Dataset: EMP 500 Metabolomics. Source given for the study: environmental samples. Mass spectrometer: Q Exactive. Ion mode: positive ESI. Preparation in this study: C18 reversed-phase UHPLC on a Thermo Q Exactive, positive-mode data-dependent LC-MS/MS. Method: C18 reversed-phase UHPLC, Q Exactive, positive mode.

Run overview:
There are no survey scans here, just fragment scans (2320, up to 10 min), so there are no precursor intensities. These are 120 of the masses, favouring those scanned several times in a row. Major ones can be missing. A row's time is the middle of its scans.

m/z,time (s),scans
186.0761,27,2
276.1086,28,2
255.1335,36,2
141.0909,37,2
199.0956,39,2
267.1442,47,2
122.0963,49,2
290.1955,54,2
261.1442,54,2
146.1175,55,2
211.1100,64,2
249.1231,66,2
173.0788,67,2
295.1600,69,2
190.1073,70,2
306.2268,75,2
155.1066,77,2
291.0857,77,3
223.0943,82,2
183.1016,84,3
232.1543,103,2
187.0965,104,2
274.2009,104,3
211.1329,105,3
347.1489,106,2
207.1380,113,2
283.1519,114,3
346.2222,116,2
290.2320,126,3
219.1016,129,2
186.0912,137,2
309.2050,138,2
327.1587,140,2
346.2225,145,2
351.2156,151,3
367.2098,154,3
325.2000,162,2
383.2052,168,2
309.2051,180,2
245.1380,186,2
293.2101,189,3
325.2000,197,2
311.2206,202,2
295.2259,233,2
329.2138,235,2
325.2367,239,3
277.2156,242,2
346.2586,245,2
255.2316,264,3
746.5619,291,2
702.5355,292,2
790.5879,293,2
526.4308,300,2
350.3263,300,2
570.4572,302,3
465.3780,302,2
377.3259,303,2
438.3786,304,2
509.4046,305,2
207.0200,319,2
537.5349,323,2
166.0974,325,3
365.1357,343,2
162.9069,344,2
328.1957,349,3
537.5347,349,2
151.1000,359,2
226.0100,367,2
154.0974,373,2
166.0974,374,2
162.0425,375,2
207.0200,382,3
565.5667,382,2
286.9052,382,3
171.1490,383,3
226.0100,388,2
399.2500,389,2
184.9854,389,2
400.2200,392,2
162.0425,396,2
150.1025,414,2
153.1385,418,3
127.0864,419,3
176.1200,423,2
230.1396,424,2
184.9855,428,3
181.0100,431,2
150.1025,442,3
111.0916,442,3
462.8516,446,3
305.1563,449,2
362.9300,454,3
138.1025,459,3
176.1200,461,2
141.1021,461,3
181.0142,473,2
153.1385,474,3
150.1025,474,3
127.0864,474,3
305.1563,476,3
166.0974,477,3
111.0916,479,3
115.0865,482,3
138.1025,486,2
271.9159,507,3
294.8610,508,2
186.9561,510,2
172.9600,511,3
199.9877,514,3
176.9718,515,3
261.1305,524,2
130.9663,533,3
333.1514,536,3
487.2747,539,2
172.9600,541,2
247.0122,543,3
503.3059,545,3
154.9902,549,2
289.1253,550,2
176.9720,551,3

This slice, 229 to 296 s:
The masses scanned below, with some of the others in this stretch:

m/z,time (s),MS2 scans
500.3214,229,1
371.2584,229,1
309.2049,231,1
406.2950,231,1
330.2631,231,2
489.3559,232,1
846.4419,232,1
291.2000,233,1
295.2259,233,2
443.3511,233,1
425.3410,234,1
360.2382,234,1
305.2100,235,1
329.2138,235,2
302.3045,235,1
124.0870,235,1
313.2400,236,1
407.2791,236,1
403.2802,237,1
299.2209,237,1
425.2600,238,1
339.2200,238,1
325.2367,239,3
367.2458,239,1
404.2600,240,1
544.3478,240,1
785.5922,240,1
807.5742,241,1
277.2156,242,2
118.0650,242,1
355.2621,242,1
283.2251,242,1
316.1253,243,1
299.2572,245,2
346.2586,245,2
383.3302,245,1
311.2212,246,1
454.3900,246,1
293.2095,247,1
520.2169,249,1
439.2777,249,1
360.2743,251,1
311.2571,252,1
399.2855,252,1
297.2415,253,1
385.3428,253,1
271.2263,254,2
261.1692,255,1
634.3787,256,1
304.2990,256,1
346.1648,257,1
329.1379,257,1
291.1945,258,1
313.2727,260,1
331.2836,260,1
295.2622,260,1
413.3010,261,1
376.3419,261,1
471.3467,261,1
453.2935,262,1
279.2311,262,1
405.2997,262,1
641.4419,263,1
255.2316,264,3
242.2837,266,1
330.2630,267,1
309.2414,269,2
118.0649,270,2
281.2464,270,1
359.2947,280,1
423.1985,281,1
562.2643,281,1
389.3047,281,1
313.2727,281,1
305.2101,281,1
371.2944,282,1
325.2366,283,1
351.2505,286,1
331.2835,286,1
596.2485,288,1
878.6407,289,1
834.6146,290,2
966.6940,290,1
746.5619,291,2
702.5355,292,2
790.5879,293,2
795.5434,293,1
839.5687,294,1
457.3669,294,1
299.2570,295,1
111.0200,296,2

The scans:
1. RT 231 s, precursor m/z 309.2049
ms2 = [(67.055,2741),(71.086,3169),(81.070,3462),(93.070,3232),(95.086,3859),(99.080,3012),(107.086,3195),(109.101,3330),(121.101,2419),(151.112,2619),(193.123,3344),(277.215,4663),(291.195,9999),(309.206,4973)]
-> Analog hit: FA 18:3;O2 | [M+H-H2O]+ | delta +15.9949 | +O. Ion formula C18H29O4+. Suggests an extra oxygen (hydroxylated or oxidized form). Treat the relationship as a lead only.
Annotated peaks: 67.055 C5H7+ | 81.070 C6H9+ | 93.070 C7H9+ | 95.086 C7H11+ | 99.080 C6H11O+ | 107.086 C8H11+ | 109.101 C8H13+ | 121.101 C9H13+ | 151.112 C10H15O+ | 193.123 C12H17O2+ | 291.195 C18H27O3+ loss of H2O | 309.206 C18H29O4+ (precursor)

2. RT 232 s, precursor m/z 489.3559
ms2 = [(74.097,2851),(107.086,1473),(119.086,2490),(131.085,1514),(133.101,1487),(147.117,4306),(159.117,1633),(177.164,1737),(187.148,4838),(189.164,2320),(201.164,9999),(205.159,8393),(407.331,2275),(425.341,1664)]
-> [M+H]+ of C30H48O5: euscaphic acid, CC1CCC2(C(=O)O)CCC3(C)C(=CCC4C5(C)CC(O)C(O)C(C)(C)C5CCC43C)C2C1(C)O, or an isomer much like it. Confidence 0.92.
Annotated peaks: 107.086 C8H11+ | 119.086 C9H11+ | 131.085 C10H11+ | 133.101 C10H13+ | 147.117 C11H15+ | 159.117 C12H15+ | 177.164 C13H21+ | 187.148 C14H19+ | 189.164 C14H21+ | 201.164 C15H21+ | 205.159 C14H21O+ | 407.331 C29H43O+ | 425.341 C29H45O2+ loss of CH2O2 + H2O
Candidates for C30H48O5 [M+H]+, with the chance of each: euscaphic acid, CC1CCC2(C(=O)O)CCC3(C)C(=CCC4C5(C)CC(O)C(O)C(C)(C)C5CCC43C)C2C1(C)O 0.49 | arjunic acid, CC1(C)CCC2(C(=O)O)CCC3(C)C(=CCC4C5(C)CC(O)C(O)C(C)(C)C5CCC43C)C2C1O 0.07 | CC(C(=O)O)C1(O)CCC2C3=CCC4C5(C)CC(O)C(O)C(C)(C)C5CCC4(C)C3(C)CCC21C 0.04 | CC1(C)CCC2(C(=O)O)CCC3(C)C(=CCC4C5(C)CC(O)C(O)C(C)(C)C5CCC43C)C2(O)C1 0.04 | other 0.36

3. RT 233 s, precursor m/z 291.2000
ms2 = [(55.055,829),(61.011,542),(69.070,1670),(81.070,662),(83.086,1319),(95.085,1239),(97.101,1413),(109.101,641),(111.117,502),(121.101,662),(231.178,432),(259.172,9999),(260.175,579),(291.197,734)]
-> Low-mass fragments fit 111.117 C8H15+, 97.101 C7H13+, 83.086 C6H11+, 81.070 C6H9+, 69.070 C5H9+, 55.055 C4H7+.

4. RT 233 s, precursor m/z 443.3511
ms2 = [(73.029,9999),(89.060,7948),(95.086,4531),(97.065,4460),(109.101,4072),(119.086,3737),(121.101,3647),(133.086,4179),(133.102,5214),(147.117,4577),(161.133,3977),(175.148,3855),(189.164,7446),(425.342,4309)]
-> The ion is C29H47O3+. Confidence 1.00.
Annotated peaks: 73.029 C3H5O2+ | 95.086 C7H11+ | 97.065 C6H9O+ | 109.101 C8H13+ | 119.086 C9H11+ | 121.101 C9H13+ | 133.102 C10H13+ | 147.117 C11H15+ | 161.133 C12H17+ | 175.148 C13H19+ | 189.164 C14H21+ | 425.342 C29H45O2+ loss of H2O

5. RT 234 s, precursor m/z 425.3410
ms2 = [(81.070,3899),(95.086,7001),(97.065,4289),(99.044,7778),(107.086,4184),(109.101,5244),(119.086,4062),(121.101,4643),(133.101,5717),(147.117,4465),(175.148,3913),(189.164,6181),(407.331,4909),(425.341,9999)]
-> The ion is C29H45O2+. Confidence 1.00.
Annotated peaks: 81.070 C6H9+ | 95.086 C7H11+ | 97.065 C6H9O+ | 99.044 C5H7O2+ | 107.086 C8H11+ | 109.101 C8H13+ | 119.086 C9H11+ | 121.101 C9H13+ | 133.101 C10H13+ | 147.117 C11H15+ | 175.148 C13H19+ | 189.164 C14H21+ | 407.331 C29H43O+ loss of H2O | 425.341 C29H45O2+ (precursor)

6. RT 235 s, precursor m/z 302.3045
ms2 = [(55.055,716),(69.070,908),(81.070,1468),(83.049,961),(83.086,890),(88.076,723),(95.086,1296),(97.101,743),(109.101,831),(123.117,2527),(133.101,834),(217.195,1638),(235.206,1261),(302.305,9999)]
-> The ion is C18H40NO2+. Confidence 0.95.
Annotated peaks: 55.055 C4H7+ | 69.070 C5H9+ | 81.070 C6H9+ | 83.049 C5H7O+ | 83.086 C6H11+ | 95.086 C7H11+ | 97.101 C7H13+ | 109.101 C8H13+ | 123.117 C9H15+ | 302.305 C18H40NO2+ (precursor)

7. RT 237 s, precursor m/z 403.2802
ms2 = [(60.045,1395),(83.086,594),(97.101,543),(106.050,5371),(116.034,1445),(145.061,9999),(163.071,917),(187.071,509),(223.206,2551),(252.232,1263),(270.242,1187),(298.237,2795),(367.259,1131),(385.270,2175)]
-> C20H39N2O6+; most likely C20H38N2O6 as [M+H]+. No structure assigned. Confidence 0.99. Class: Carboxylic acids and derivatives.
Annotated peaks: 60.045 C2H6NO+ | 83.086 C6H11+ | 97.101 C7H13+ | 106.050 C3H8NO3+ | 116.034 C4H6NO3+ | 145.061 C5H9N2O3+ | 163.071 C5H11N2O4+ | 187.071 C7H11N2O4+ | 223.206 C15H27O+ | 252.232 C16H30NO+ | 270.242 C16H32NO2+ | 298.237 C17H32NO3+ | 367.259 C20H35N2O4+ loss of 2 H2O | 385.270 C20H37N2O5+ loss of H2O
Candidates for C20H38N2O6 [M+H]+, with the chance of each: CC(C)CCCCCCCCCC(O)CC(=O)NCC(=O)NC(CO)C(=O)O (in silico) 0.12 | CCCCCCCCCCCCC(O)CC(=O)NCC(=O)NC(CO)C(=O)O (in silico) 0.06 | other 0.82

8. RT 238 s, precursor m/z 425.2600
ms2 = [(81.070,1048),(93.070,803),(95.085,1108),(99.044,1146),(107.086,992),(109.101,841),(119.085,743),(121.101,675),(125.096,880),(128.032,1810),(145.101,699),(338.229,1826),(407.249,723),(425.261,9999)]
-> Comes out with scan 7, and together they fit one molecule, C20H38N2O6, as [M+H]+ there and [M+Na]+ here. Going by this scan only: Losses from the precursor: H2O to 407.249. Low-mass fragments fit 145.101 C11H13+, 125.096 C8H13O+, 121.101 C9H13+, 119.085 C9H11+, 109.101 C8H13+, 107.086 C8H11+, 95.085 C7H11+, 93.070 C7H9+, 81.070 C6H9+.

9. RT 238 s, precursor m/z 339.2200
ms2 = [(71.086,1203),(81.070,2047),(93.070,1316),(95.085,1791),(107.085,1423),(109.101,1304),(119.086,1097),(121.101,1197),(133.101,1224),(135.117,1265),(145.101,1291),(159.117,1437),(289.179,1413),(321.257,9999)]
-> Low-mass fragments fit 159.117 C12H15+, 145.101 C11H13+, 135.117 C10H15+, 133.101 C10H13+, 121.101 C9H13+, 119.086 C9H11+, 109.101 C8H13+, 107.085 C8H11+, 95.085 C7H11+, 93.070 C7H9+, 81.070 C6H9+, 71.086 C5H11+.

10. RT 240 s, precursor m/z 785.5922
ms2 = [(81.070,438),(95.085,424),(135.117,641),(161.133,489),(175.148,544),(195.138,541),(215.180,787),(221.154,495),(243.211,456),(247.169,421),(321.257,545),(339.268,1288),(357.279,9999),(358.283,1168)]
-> The ion is C48H81O8+. Confidence 1.00. Class: Steroids and steroid derivatives.
Annotated peaks: 81.070 C6H9+ | 95.085 C7H11+ | 135.117 C10H15+ | 161.133 C12H17+ | 175.148 C13H19+ | 195.138 C12H19O2+ | 215.180 C16H23+ | 221.154 C14H21O2+ | 243.211 C18H27+ | 247.169 C16H23O2+ | 321.257 C24H33+ | 339.268 C24H35O+ | 357.279 C24H37O2+

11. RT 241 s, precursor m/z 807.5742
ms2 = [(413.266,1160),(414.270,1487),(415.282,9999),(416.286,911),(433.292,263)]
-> The ion is C48H80NaO8+. Confidence 1.00. Class: Steroids and steroid derivatives.

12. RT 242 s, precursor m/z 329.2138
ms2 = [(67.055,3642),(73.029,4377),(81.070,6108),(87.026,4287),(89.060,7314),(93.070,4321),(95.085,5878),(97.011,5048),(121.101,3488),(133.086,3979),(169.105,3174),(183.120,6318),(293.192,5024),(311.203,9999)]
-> The ion is C18H33O3S+. Confidence 0.91.
Annotated peaks: 67.055 C5H7+ | 73.029 C3H5O2+ | 81.070 C6H9+ | 87.026 C4H7S+ | 93.070 C7H9+ | 95.085 C7H11+ | 97.011 C5H5S+ | 121.101 C9H13+ | 169.105 C10H17S+ | 183.120 C11H19S+ | 293.192 C18H29OS+ loss of 2 H2O | 311.203 C18H31O2S+ loss of H2O

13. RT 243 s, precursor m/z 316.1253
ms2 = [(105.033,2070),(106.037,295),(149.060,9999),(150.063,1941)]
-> Tentatively Diethylene glycol dibenzoate, O=C(OCCOCCOC(=O)c1ccccc1)c1ccccc1 (C18H18O5, [M+H]+). The selected precursor is its M+1 isotope peak. Confidence 0.60.

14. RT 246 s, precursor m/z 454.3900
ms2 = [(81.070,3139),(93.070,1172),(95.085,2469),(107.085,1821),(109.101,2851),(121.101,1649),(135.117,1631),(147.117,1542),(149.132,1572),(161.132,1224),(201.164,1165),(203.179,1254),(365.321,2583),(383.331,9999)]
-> C27H52NO4+; most likely C27H48O4 as [M+NH4]+. No structure assigned. Confidence 0.95. Class: Steroids and steroid derivatives.
Annotated peaks: 81.070 C6H9+ | 93.070 C7H9+ | 95.085 C7H11+ | 107.085 C8H11+ | 109.101 C8H13+ | 121.101 C9H13+ | 135.117 C10H15+ | 147.117 C11H15+ | 149.132 C11H17+ | 161.132 C12H17+ | 201.164 C15H21+ | 203.179 C15H23+ | 365.321 C27H41+ | 383.331 C27H43O+
Candidates for C27H48O4 [M+NH4]+, with the chance of each: Cholestane-3,7,12,25-tetrol, CC(CCCC(C)(C)O)C1CCC2C3C(O)CC4CC(O)CCC4(C)C3CC(O)C12C 0.11 | 5beta-cholestane-3alpha,7alpha,12alpha,26-tetrol, CC(CO)CCCC(C)C1CCC2C3C(O)CC4CC(O)CCC4(C)C3CC(O)C12C 0.08 | 5beta-cholestane-3alpha,7alpha,12alpha,24-tetrol, CC(C)C(O)CCC(C)C1CCC2C3C(O)CC4CC(O)CCC4(C)C3CC(O)C12C 0.05 | 5beta-Cholestane-3alpha,7alpha,12alpha,23-tetrol, CC(C)CC(O)CC(C)C1CCC2C3C(O)CC4CC(O)CCC4(C)C3CC(O)C12C 0.03 | other 0.73

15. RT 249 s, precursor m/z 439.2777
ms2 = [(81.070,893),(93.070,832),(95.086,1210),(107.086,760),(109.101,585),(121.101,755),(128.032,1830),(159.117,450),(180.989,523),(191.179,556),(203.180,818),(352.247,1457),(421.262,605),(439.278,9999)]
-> C21H40N2NaO6+; most likely C21H40N2O6 as [M+Na]+. No structure assigned. Confidence 0.93. Class: Carboxylic acids and derivatives. This ion alone may not settle the call.
Annotated peaks: 81.070 C6H9+ | 93.070 C7H9+ | 95.086 C7H11+ | 107.086 C8H11+ | 109.101 C8H13+ | 121.101 C9H13+ | 128.032 C3H7NNaO3+ | 159.117 C12H15+ | 191.179 C14H23+ | 203.180 C15H23+ | 439.278 C21H40N2NaO6+ (precursor)

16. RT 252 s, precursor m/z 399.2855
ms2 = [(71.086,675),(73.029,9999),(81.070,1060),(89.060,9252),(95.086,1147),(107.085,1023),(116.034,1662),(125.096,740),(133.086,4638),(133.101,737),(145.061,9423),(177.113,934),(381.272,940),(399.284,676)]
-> The ion is C21H39N2O5+. This ion alone may not settle the call. Confidence 0.92.
Annotated peaks: 71.086 C5H11+ | 73.029 C3H5O2+ | 81.070 C6H9+ | 95.086 C7H11+ | 107.085 C8H11+ | 116.034 C4H6NO3+ | 125.096 C8H13O+ | 133.101 C10H13+ | 145.061 C5H9N2O3+ | 399.284 C21H39N2O5+ (precursor)

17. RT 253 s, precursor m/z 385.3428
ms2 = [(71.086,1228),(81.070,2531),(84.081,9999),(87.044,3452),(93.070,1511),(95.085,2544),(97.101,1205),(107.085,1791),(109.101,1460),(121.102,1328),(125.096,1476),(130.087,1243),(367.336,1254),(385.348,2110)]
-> Ion formula probably C22H45N2O3+. A better scan would help confirm this. Confidence 0.52.
Annotated peaks: 71.086 C5H11+ | 81.070 C6H9+ | 84.081 C5H10N+ | 87.044 C4H7O2+ | 93.070 C7H9+ | 95.085 C7H11+ | 97.101 C7H13+ | 107.085 C8H11+ | 109.101 C8H13+ | 121.102 C9H13+ | 125.096 C8H13O+ | 130.087 C6H12NO2+
Candidates for C22H44N2O3 [M+H]+, with the chance of each: Lys-C16:0, CCCCCCCCCCCCCCCC(=O)NC(CCCCN)C(=O)O 0.34 | other 0.66

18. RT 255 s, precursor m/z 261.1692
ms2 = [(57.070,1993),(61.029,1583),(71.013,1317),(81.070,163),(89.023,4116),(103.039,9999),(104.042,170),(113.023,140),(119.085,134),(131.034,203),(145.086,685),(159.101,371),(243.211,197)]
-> C13H25O5+; most likely C13H24O5 as [M+H]+. No structure assigned. Confidence 0.83.
Annotated peaks: 57.070 C4H9+ | 61.029 C2H5O2+ | 71.013 C3H3O2+ | 89.023 C3H5O3+ | 103.039 C4H7O3+ | 145.086 C7H13O3+

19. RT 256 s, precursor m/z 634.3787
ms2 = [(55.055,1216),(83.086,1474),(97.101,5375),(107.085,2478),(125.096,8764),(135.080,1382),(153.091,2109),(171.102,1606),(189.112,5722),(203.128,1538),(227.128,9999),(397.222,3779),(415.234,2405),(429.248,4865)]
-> C31H56NO12+; most likely C31H52O12 as [M+NH4]+. No structure assigned. Confidence 0.99.
Annotated peaks: 55.055 C4H7+ | 83.086 C6H11+ | 97.101 C7H13+ | 107.085 C8H11+ | 125.096 C8H13O+ | 135.080 C9H11O+ | 153.091 C9H13O2+ | 171.102 C9H15O3+ | 189.112 C9H17O4+ | 203.128 C10H19O4+ | 227.128 C12H19O4+ | 397.222 C21H33O7+ | 415.234 C21H35O8+ | 429.248 C22H37O8+

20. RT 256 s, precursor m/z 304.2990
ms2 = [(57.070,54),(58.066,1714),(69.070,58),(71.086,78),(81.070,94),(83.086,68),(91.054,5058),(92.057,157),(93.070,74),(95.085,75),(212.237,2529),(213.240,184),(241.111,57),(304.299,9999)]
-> The ion is C21H38N+. Confidence 1.00.
Annotated peaks: 58.066 C3H8N+ | 91.054 C7H7+ | 212.237 C14H30N+ loss of C7H8 | 304.299 C21H38N+ (precursor)

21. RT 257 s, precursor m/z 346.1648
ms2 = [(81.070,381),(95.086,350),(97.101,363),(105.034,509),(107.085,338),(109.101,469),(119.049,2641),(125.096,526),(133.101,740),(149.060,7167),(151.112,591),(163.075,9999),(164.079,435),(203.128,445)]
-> C19H24NO5+; most likely C19H20O5 as [M+NH4]+. No structure assigned. Confidence 0.96. Class: Benzene and substituted derivatives.
Annotated peaks: 105.034 C7H5O+ | 109.101 C8H13+ | 119.049 C8H7O+ | 125.096 C8H13O+ | 133.101 C10H13+ | 149.060 C9H9O2+ | 151.112 C10H15O+ | 163.075 C10H11O2+ | 203.128 C10H19O4+
Candidates for C19H20O5 [M+NH4]+, with the chance of each: 2-(2-benzoyloxyethoxy)ethyl 4-methylbenzoate, Cc1ccc(C(=O)OCCOCCOC(=O)c2ccccc2)cc1 0.39 | Cc1cccc(C(=O)OCCOCCOC(=O)c2ccccc2)c1 (in silico) 0.04 | other 0.57

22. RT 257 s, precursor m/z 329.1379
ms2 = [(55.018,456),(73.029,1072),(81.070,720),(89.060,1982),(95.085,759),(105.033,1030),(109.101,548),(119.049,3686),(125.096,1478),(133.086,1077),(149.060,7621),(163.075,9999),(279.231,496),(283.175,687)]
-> Appears at about the same time as scan 21, and the two masses fit one molecule, C19H20O5, as [M+NH4]+ there and [M+H]+ here. So this ion is probably C19H21O5+.
Annotated peaks: 55.018 C3H3O+ | 73.029 C3H5O2+ | 81.070 C6H9+ | 95.085 C7H11+ | 105.033 C7H5O+ | 109.101 C8H13+ | 119.049 C8H7O+ | 125.096 C8H13O+ | 149.060 C9H9O2+ | 163.075 C10H11O2+

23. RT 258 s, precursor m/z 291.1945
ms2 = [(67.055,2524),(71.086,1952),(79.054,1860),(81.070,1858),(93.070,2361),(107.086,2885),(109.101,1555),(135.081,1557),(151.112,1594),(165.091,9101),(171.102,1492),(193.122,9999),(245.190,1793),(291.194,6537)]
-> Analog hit: FA 18:3;O | [M+H-H2O]+ | delta +13.9793 | +O -H2. That gives C18H27O3+. The link is tentative.
Annotated peaks: 67.055 C5H7+ | 71.086 C5H11+ | 79.054 C6H7+ | 81.070 C6H9+ | 93.070 C7H9+ | 107.086 C8H11+ | 109.101 C8H13+ | 135.081 C9H11O+ | 151.112 C10H15O+ | 165.091 C10H13O2+ | 193.122 C12H17O2+ loss of C6H10O | 291.194 C18H27O3+ (precursor)

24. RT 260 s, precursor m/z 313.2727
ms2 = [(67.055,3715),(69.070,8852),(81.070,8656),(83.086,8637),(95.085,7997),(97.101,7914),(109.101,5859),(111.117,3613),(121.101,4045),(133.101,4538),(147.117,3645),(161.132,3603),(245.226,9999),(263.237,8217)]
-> Probably FA 18:1;O methyl ester, C19H36O3, as [M+H]+. Confidence 0.74.
Annotated peaks: 67.055 C5H7+ | 69.070 C5H9+ | 81.070 C6H9+ | 83.086 C6H11+ | 95.085 C7H11+ | 97.101 C7H13+ | 109.101 C8H13+ | 111.117 C8H15+ | 121.101 C9H13+ | 133.101 C10H13+ | 147.117 C11H15+ | 161.132 C12H17+ | 245.226 C18H29+ | 263.237 C18H31O+

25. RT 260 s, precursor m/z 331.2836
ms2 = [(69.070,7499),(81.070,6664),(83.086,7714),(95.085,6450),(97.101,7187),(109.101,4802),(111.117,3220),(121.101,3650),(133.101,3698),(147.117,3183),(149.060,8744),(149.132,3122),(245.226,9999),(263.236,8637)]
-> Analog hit: Neodihydroprotolichesterinic acid | CC1C(=O)OC(CCCCCCCCCC(C)(C)C)C1C(=O)O | [M+H]+ | delta +4.0313 | +H4. That gives C19H38O4 ([M+H]+). The scaffold is a hypothesis.
Annotated peaks: 69.070 C5H9+ | 81.070 C6H9+ | 83.086 C6H11+ | 95.085 C7H11+ | 97.101 C7H13+ | 109.101 C8H13+ | 111.117 C8H15+ | 121.101 C9H13+ | 133.101 C10H13+ | 147.117 C11H15+ | 245.226 C18H29+ | 263.236 C18H31O+

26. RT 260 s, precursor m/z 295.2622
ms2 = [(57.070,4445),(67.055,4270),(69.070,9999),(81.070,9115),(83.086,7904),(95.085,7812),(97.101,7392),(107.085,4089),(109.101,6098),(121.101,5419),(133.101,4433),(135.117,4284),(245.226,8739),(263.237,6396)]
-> Appears at about the same time as scan 24, and together they fit one molecule, C19H36O3, as [M+H]+ there and [M+H-H2O]+ here. The ion is then C19H35O2+.
Annotated peaks: 57.070 C4H9+ | 67.055 C5H7+ | 69.070 C5H9+ | 81.070 C6H9+ | 83.086 C6H11+ | 95.085 C7H11+ | 97.101 C7H13+ | 107.085 C8H11+ | 109.101 C8H13+ | 121.101 C9H13+ | 133.101 C10H13+ | 135.117 C10H15+ | 245.226 C18H29+ | 263.237 C18H31O+ loss of CH4O

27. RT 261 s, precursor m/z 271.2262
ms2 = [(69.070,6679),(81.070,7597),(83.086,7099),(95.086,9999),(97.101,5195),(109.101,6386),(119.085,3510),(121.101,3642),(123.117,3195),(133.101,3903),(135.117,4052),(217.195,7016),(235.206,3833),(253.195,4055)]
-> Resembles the [M+H]+ spectrum of Nephrosteranic acid (CCCCCCCCCCCC1OC(=O)C(C)C1C(=O)O, m/z 299.2217); the precursor differs by -CO. So [M+H]+ of C16H30O3. The scaffold is a hypothesis.
Annotated peaks: 69.070 C5H9+ | 81.070 C6H9+ | 83.086 C6H11+ | 95.086 C7H11+ | 97.101 C7H13+ | 109.101 C8H13+ | 119.085 C9H11+ | 121.101 C9H13+ | 123.117 C9H15+ | 133.101 C10H13+ | 135.117 C10H15+ | 217.195 C16H25+ loss of 3 H2O | 235.206 C16H27O+ loss of 2 H2O

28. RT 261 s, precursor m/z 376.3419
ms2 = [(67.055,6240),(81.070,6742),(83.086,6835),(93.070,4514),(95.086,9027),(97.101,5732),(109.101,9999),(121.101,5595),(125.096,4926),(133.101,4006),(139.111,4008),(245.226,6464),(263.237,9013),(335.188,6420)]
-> C21H46NO4+; most likely C21H42O4 as [M+NH4]+. No structure assigned. Confidence 0.87. Class: Fatty Acyls. A better scan would help confirm this.
Annotated peaks: 67.055 C5H7+ | 81.070 C6H9+ | 83.086 C6H11+ | 93.070 C7H9+ | 95.086 C7H11+ | 97.101 C7H13+ | 109.101 C8H13+ | 121.101 C9H13+ | 125.096 C8H13O+ | 133.101 C10H13+ | 139.111 C9H15O+ | 245.226 C18H29+ | 263.237 C18H31O+

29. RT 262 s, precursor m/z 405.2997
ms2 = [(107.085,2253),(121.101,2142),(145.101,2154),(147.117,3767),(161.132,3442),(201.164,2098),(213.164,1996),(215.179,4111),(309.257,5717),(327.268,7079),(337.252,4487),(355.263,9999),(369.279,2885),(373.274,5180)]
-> methyl (3alpha)-3-hydroxy-12-oxocholan-24-oate, C25H40O4, [M+H]+, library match (level 2). SMILES COC(=O)CCC(C)C1CCC2C3CCC4CC(O)CCC4(C)C3CC(=O)C12C. (Steroids and steroid derivatives).
Annotated peaks: 107.085 C8H11+ | 121.101 C9H13+ | 145.101 C11H13+ | 147.117 C11H15+ | 161.132 C12H17+ | 201.164 C15H21+ | 213.164 C16H21+ | 215.179 C16H23+ | 309.257 C23H33+ | 327.268 C23H35O+ loss of C2H6O3 | 337.252 C24H33O+ | 355.263 C24H35O2+ | 369.279 C25H37O2+ loss of 2 H2O | 373.274 C24H37O3+ loss of CH4O

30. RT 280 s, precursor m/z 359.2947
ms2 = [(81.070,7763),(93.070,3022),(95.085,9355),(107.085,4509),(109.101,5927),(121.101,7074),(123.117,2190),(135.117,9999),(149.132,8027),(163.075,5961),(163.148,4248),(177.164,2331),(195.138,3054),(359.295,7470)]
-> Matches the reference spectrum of Lithocholic acid. Formula C24H40O3, ion [M+H-H2O]+, structure C(=O)(O)CCC(C)C1CCC2C3CCC4CC(O)CCC4(C)C3CCC12C. Belongs to Lipids and lipid-like molecules / Steroids and steroid derivatives.
Annotated peaks: 81.070 C6H9+ | 93.070 C7H9+ | 95.085 C7H11+ | 107.085 C8H11+ | 109.101 C8H13+ | 121.101 C9H13+ | 123.117 C9H15+ | 135.117 C10H15+ | 149.132 C11H17+ | 163.148 C12H19+ | 177.164 C13H21+ | 195.138 C12H19O2+ | 359.295 C24H39O2+ (precursor)

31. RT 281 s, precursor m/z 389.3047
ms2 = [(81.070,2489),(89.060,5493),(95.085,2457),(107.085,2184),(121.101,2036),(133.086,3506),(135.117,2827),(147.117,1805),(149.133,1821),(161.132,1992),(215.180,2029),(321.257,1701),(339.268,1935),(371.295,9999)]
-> The ion is C25H41O3+. Confidence 1.00. Class: Steroids and steroid derivatives.
Annotated peaks: 81.070 C6H9+ | 95.085 C7H11+ | 107.085 C8H11+ | 121.101 C9H13+ | 135.117 C10H15+ | 147.117 C11H15+ | 149.133 C11H17+ | 161.132 C12H17+ | 215.180 C16H23+ | 321.257 C24H33+ | 339.268 C24H35O+ | 371.295 C25H39O2+ loss of H2O
Candidates for C25H42O4 [M+H-H2O]+, with the chance of each: Methyl Deoxycholate, COC(=O)CCC(C)C1CCC2C3CCC4CC(O)CCC4(C)C3CC(O)C12C 0.23 | COC1CCC2(C)C(CCC3C2CC(O)C2(C)C(C(C)CCC(=O)O)CCC32)C1 0.03 | other 0.74

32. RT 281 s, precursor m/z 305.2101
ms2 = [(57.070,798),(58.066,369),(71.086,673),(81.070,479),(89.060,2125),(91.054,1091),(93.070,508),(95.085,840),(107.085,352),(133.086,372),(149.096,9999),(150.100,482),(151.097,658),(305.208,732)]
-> Level 3: related to the [M+H]+ ion of 5'-Carboxy-alpha-chromanol, Cc1c(C)c2c(c(C)c1O)CCC(C)(CCCC(C)C(=O)O)O2, with -O (-15.9949 Da). Likely C19H28O3, observed as [M+H]+. The formula is firmer than the structure.
Annotated peaks: 57.070 C4H9+ | 81.070 C6H9+ | 93.070 C7H9+ | 95.085 C7H11+ | 107.085 C8H11+ | 149.096 C10H13O+ | 305.208 C19H29O3+ (precursor)

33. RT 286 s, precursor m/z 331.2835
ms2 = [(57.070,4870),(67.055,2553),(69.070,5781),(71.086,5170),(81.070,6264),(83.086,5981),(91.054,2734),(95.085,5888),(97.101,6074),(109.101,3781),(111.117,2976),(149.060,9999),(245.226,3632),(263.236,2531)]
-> Level 3: related to the [M+CH3OH+H]+ ion of Nephromopsic acid, CCCCCCCCCCCCCC1OC(=O)C(C)C1C(=O)O, with -CO (-27.9949 Da). Ion C19H39O4+, neutral C18H34O3. The link is tentative.
Annotated peaks: 57.070 C4H9+ | 67.055 C5H7+ | 69.070 C5H9+ | 71.086 C5H11+ | 81.070 C6H9+ | 83.086 C6H11+ | 91.054 C7H7+ | 95.085 C7H11+ | 97.101 C7H13+ | 109.101 C8H13+ | 111.117 C8H15+ | 245.226 C18H29+ | 263.236 C18H31O+

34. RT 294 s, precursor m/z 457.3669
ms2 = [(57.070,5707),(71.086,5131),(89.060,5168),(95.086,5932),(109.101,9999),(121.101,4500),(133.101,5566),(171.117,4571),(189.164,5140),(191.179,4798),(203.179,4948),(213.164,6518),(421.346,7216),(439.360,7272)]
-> C30H49O3+; most likely C30H48O3 as [M+H]+. No structure assigned. Confidence 0.86.
Annotated peaks: 57.070 C4H9+ | 71.086 C5H11+ | 95.086 C7H11+ | 109.101 C8H13+ | 121.101 C9H13+ | 133.101 C10H13+ | 171.117 C13H15+ | 189.164 C14H21+ | 191.179 C14H23+ | 203.179 C15H23+ | 213.164 C16H21+ | 421.346 C30H45O+ loss of 2 H2O

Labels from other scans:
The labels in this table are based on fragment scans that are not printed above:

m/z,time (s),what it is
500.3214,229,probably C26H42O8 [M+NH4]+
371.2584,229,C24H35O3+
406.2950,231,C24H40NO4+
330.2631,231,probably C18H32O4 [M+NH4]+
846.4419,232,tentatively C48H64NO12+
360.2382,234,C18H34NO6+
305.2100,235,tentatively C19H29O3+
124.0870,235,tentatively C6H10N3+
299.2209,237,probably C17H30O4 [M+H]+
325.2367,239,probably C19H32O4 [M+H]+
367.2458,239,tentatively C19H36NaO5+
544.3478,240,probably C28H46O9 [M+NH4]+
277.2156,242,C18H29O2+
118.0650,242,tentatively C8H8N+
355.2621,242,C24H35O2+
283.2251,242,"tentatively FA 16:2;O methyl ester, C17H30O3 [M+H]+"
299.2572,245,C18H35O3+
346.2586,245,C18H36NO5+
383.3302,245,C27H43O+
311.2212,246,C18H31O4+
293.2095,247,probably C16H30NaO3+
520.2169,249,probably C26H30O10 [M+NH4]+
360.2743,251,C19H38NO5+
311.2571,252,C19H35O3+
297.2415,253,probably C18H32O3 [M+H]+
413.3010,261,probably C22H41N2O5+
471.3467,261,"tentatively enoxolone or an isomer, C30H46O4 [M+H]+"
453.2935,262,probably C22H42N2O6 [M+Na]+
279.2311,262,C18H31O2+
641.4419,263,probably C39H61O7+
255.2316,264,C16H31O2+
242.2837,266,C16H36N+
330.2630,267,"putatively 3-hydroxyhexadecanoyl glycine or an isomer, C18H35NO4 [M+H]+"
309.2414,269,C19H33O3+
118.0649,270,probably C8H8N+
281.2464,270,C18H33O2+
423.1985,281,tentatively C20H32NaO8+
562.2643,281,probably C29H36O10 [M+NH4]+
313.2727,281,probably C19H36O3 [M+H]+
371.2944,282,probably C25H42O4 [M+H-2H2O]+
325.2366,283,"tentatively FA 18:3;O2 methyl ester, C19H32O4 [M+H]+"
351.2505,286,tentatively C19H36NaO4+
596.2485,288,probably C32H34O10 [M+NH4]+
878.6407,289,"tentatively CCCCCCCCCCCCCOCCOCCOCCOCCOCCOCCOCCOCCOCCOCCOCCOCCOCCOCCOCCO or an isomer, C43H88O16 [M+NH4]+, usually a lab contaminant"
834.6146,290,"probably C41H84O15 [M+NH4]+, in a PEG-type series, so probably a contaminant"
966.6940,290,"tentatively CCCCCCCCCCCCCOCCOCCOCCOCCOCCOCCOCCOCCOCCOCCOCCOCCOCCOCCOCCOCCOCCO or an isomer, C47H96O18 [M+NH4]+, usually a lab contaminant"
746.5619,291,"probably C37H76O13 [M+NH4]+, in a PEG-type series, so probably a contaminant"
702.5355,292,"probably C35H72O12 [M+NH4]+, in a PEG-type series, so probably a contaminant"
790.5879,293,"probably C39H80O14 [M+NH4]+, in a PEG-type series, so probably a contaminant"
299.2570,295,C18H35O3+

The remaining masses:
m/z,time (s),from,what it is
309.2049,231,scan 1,C18H29O4+
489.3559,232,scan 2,"euscaphic acid or an isomer, C30H48O5 [M+H]+"
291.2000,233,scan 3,unlabelled
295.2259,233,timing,probably [M+H-H2O]+ of the molecule that gives 330.2631 (C18H32O4)
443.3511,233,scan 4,C29H47O3+
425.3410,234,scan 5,C29H45O2+
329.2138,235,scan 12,C18H33O3S+
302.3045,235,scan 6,C18H40NO2+
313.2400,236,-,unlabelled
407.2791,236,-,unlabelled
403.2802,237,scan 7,probably C20H38N2O6 [M+H]+
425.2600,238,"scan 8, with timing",probably [M+Na]+ of the molecule that gives 403.2802 (C20H38N2O6)
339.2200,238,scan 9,unlabelled
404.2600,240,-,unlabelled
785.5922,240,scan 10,C48H81O8+
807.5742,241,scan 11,C48H80NaO8+
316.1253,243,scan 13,perhaps an isotope peak of C18H19O5+
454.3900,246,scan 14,probably C27H48O4 [M+NH4]+
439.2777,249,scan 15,probably C21H40N2O6 [M+Na]+
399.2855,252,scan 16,probably C21H39N2O5+
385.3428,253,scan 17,tentatively C22H45N2O3+
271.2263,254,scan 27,probably C16H30O3 [M+H]+
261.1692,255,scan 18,probably C13H24O5 [M+H]+
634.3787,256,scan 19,probably C31H52O12 [M+NH4]+
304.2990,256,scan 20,C21H38N+
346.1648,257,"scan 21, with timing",probably [M+NH4]+ of the molecule that gives 329.1379 (C19H20O5)
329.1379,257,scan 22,probably C19H20O5 [M+H]+
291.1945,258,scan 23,C18H27O3+
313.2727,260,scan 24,"likely FA 18:1;O methyl ester, C19H36O3 [M+H]+"
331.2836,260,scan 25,probably C19H38O4 [M+H]+
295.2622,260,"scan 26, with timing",probably [M+H-H2O]+ of the molecule that gives 313.2727 (likely FA 18:1;O methyl ester)
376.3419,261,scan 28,probably C21H42O4 [M+NH4]+
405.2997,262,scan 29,"putatively methyl (3alpha)-3-hydroxy-12-oxocholan-24-oate, C25H40O4 [M+H]+"
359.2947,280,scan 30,"putatively Lithocholic acid, C24H40O3 [M+H-H2O]+"
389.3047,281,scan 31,C25H41O3+
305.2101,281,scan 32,probably C19H28O3 [M+H]+
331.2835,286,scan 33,probably C18H34O3 [M+CH3OH+H]+
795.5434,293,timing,"probably [M+Na]+ of the molecule that gives 790.5879 (C39H80O14), in a PEG-type series, so probably a contaminant"
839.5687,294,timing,"probably [M+Na]+ of the molecule that gives 834.6146 (C41H84O15), in a PEG-type series, so probably a contaminant"
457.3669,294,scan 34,probably C30H48O3 [M+H]+
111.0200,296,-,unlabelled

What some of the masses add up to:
- At 231 s, 2 masses probably come from one molecule, C18H32O4: 330.2631 [M+NH4]+ and 295.2259 [M+H-H2O]+.
- At 237 s, 2 masses probably come from one molecule, C20H38N2O6: 403.2802 [M+H]+ and 425.2600 [M+Na]+.
- At 257 s, 2 masses probably come from one molecule, C19H20O5: 329.1379 [M+H]+ and 346.1648 [M+NH4]+.
- At 260 s, 2 masses probably come from one molecule, likely FA 18:1;O methyl ester (C19H36O3): 313.2727 [M+H]+ and 295.2622 [M+H-H2O]+.
- At 290 s, 2 masses probably come from one molecule, C41H84O15, in a PEG-type series, so probably a contaminant: 834.6146 [M+NH4]+ and 839.5687 [M+Na]+.
- At 293 s, 2 masses probably come from one molecule, C39H80O14, in a PEG-type series, so probably a contaminant: 790.5879 [M+NH4]+ and 795.5434 [M+Na]+.